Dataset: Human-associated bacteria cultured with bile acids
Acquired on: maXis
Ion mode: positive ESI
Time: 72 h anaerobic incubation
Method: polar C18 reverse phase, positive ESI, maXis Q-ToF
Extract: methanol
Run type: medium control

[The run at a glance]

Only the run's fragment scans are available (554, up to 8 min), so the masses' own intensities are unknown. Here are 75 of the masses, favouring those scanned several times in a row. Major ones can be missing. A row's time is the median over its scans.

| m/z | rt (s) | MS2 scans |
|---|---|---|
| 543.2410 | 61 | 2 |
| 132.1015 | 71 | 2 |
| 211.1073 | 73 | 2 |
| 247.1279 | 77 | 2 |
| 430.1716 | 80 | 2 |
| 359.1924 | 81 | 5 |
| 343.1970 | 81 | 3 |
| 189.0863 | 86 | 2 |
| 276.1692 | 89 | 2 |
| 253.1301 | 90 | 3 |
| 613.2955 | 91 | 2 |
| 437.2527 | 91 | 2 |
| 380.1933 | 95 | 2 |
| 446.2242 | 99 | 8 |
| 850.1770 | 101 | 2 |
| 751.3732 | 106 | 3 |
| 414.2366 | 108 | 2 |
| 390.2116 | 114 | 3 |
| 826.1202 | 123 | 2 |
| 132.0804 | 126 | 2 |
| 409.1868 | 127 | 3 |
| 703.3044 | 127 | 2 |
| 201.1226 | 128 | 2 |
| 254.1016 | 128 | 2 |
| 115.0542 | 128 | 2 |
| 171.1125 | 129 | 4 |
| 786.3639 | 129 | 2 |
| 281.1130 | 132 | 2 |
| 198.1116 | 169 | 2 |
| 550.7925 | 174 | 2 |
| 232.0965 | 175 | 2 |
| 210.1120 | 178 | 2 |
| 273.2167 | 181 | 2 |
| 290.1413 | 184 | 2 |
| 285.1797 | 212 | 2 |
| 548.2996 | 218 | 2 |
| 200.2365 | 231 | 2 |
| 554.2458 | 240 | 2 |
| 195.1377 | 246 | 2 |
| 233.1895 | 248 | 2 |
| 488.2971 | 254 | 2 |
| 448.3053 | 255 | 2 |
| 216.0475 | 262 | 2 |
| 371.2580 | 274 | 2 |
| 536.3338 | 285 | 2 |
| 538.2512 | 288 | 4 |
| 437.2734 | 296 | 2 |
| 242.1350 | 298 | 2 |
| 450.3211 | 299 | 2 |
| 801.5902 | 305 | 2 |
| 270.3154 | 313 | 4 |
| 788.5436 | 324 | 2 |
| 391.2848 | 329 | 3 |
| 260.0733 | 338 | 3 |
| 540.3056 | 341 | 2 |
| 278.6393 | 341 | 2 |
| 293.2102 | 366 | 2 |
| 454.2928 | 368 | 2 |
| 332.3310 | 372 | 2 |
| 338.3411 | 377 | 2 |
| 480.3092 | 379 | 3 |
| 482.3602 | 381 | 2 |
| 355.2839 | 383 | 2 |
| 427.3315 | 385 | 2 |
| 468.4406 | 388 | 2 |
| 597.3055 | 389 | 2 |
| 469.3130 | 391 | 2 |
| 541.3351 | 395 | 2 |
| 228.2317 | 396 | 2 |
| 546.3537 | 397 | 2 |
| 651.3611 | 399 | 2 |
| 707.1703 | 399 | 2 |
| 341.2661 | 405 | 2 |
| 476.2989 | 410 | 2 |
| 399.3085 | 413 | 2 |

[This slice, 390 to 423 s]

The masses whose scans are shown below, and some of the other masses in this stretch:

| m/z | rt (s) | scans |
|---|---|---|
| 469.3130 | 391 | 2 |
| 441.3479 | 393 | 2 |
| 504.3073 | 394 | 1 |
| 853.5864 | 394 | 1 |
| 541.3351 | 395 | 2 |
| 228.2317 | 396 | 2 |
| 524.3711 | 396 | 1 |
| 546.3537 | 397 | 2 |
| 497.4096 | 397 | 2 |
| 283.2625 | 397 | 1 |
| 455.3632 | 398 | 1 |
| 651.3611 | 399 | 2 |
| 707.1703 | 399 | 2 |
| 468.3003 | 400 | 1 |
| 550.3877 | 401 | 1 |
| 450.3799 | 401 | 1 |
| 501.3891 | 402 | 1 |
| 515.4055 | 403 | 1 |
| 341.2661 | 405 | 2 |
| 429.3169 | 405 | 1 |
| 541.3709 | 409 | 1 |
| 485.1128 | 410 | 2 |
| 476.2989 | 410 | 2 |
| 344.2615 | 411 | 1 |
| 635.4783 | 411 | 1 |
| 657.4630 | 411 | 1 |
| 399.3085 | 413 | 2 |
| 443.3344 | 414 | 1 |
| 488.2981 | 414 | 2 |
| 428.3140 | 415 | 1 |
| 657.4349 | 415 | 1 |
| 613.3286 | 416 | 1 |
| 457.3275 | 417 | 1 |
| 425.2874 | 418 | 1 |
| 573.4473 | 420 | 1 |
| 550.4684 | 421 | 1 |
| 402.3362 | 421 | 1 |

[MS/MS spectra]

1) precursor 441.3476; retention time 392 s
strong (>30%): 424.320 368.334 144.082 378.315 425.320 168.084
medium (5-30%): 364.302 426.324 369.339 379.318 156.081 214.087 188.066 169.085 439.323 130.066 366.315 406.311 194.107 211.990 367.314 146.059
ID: Best ion formula, uncertain: C28H45N2O2+.

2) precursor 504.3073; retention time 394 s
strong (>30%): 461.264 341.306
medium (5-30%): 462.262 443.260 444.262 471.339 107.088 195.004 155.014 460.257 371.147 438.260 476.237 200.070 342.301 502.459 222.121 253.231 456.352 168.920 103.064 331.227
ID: Composition C23H48NNaO7P+; not identified further. A better scan would help confirm this.

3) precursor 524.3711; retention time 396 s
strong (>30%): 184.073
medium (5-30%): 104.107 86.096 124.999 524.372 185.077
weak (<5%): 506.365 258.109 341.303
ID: Fragments are those of a lysophosphatidylcholine. Mass fits LPC 18:0, C26H54NO7P, as [M+H]+.
Fragment ions: 86.096: C5H12N+; 104.107: C5H14NO+; 124.999: C2H6O4P+; 184.073: C5H15NO4P+; 524.372: C26H55NO7P+ (precursor)

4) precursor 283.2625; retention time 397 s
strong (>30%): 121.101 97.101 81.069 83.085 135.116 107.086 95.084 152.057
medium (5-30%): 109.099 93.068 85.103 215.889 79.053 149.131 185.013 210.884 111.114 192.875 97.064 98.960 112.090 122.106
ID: Composition C18H35O2+; not identified further. Estimated probability 1.00.
Fragment ions: 81.069: C6H9+; 83.085: C6H11+; 97.101: C7H13+; 107.086: C8H11+; 121.101: C9H13+; 135.116: C10H15+

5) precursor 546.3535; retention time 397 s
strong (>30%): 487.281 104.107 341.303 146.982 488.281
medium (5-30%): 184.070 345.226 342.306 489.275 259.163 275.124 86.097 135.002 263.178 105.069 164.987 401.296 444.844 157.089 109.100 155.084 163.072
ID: Appears at about the same time as scan 3, and the two masses fit one molecule, C26H54NO7P, as [M+H]+ there and [M+Na]+ here. The ion is then C26H54NNaO7P+.

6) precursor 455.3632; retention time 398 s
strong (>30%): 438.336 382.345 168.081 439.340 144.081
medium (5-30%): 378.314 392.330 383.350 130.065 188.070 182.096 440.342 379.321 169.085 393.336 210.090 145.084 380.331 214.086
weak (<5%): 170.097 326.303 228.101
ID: Likely formula C29H46N2O2 ([M+H]+, ion C29H47N2O2+). Estimated probability 0.96.
Structure candidates for C29H46N2O2 [M+H]+, most likely first: CCCCCCCCCCCCCCCCCC1NC(C(=O)O)Cc2c1[nH]c1ccccc21 (in silico) 0.20; something else 0.80
Fragment ions: 130.065: C9H8N+; 144.081: C10H10N+; 168.081: C12H10N+; 170.097: C12H12N+; 182.096: C13H12N+; 188.070: C11H10NO2+; 210.090: C14H12NO+; 214.086: C13H12NO2+; 228.101: C14H14NO2+; 378.314: C27H40N+; 380.331: C27H42N+; 382.345: C27H44N+; 392.330: C28H42N+; 438.336: C29H44NO2+

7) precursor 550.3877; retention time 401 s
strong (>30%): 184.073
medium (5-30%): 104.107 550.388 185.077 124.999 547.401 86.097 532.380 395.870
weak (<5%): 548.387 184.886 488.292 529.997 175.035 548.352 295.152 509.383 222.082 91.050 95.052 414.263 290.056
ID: Likely the lipid LPC 20:1 (C28H56NO7P, [M+H]+). A better scan would help confirm this. Estimated probability 0.71.
Fragment ions: 86.097: C5H12N+; 104.107: C5H14NO+; 124.999: C2H6O4P+; 184.073: C5H15NO4P+; 550.388: C28H57NO7P+ (precursor)

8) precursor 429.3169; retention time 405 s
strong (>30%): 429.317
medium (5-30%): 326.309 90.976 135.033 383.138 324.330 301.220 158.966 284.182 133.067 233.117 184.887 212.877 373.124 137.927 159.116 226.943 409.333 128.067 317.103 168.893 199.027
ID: Small ions: 159.116 C12H15+.

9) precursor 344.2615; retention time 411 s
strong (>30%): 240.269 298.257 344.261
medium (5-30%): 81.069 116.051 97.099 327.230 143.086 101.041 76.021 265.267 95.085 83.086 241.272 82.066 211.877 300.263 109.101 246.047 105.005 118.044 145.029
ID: Best ion formula, uncertain: C19H38NO2S+.

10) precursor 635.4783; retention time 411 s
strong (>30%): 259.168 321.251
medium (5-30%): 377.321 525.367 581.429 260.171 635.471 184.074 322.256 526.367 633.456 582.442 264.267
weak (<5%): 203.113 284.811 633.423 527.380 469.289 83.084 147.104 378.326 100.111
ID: Best ion formula, uncertain: C40H63N2O4+. A better scan would help confirm this. Estimated probability 0.69.
Structure candidates for C40H62N2O4 [M+H]+, most likely first: CC(C)(C)c1cc(C=CC(=O)NCCCCCCNC(=O)CCc2cc(C(C)(C)C)c(O)c(C(C)(C)C)c2)cc(C(C)(C)C)c1O 0.09; CCC(=O)N(c1cc(C(C)(C)C)c(O)c(C(C)(C)C)c1)C(CC)CCCNC(=O)C=Cc1cc(C(C)(C)C)c(O)c(C(C)(C)C)c1 0.04; something else 0.87
Fragment ions: 259.168: C17H23O2+; 264.267: C18H34N+; 377.321: C28H41+; 525.367: C32H49N2O4+; 581.429: C36H57N2O4+; 635.471: C40H63N2O4+ (precursor)

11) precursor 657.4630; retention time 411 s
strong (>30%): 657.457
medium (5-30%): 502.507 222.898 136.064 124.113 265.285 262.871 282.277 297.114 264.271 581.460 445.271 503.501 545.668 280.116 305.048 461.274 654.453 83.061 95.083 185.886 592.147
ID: Best ion formula, uncertain: C40H62N2NaO4+. This ion alone may not settle the call.

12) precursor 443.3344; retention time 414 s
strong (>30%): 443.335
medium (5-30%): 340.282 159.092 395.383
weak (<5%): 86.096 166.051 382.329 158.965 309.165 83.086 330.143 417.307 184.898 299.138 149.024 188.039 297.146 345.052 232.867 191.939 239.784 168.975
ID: Small ions: 86.096 C5H12N+.

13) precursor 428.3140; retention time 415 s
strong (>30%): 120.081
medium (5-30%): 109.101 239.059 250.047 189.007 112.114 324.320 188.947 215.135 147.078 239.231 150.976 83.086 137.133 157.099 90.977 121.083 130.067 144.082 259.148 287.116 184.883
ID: Small ions: 137.133 C10H17+, 120.081 C8H10N+, 109.101 C8H13+, 83.086 C6H11+.

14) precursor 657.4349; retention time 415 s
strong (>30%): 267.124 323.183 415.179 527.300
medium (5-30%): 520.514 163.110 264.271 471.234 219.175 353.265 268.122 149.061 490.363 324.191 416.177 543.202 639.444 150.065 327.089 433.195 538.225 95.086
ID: Small ions: 95.086 C7H11+.

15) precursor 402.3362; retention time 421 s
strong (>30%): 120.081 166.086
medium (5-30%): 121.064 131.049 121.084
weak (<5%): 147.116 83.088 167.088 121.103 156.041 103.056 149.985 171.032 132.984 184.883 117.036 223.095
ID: Tentatively the lipid FA 18:1 amide of tyramine (C26H43NO2, [M+H]+). Estimated probability 0.57.
Fragment ions: 120.081: C8H10N+; 121.064: C8H9O+; 131.049: C9H7O+; 147.116: C11H15+; 166.086: C9H12NO2+

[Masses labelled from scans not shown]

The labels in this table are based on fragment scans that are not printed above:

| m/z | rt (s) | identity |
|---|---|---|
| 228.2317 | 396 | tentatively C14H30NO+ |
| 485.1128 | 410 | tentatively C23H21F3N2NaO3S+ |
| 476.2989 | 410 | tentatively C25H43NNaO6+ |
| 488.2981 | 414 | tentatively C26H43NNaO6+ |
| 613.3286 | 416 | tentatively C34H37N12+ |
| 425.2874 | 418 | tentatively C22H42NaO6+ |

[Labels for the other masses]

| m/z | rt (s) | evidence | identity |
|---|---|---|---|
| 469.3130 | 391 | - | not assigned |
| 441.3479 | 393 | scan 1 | tentatively C28H45N2O2+ |
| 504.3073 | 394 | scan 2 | probably C23H48NNaO7P+ |
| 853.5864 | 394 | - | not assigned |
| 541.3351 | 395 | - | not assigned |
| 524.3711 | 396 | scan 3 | LPC 18:0, C26H54NO7P [M+H]+ |
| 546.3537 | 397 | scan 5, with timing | probably [M+Na]+ of the molecule that gives 524.3711 (LPC 18:0) |
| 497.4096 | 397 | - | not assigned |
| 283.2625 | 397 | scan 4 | C18H35O2+ |
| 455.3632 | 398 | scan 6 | probably C29H46N2O2 [M+H]+ |
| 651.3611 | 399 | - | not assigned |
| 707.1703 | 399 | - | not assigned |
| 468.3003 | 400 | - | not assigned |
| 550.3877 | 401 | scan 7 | likely LPC 20:1, C28H56NO7P [M+H]+ |
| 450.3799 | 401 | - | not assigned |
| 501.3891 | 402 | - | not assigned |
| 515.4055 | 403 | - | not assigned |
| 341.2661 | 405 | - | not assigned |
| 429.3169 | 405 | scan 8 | not assigned |
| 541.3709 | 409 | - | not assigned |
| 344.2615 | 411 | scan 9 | tentatively C19H38NO2S+ |
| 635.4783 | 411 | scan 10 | tentatively C40H63N2O4+ |
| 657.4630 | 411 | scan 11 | tentatively C40H62N2NaO4+ |
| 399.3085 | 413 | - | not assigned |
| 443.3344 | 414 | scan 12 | not assigned |
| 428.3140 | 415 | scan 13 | not assigned |
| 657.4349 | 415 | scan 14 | not assigned |
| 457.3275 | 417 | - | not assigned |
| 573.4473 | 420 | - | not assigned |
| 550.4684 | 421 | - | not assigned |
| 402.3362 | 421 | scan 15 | tentatively FA 18:1 amide of tyramine, C26H43NO2 [M+H]+ |

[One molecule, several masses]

- At 396 s, 2 masses probably come from one molecule, LPC 18:0 (C26H54NO7P): 524.3711 [M+H]+ and 546.3537 [M+Na]+.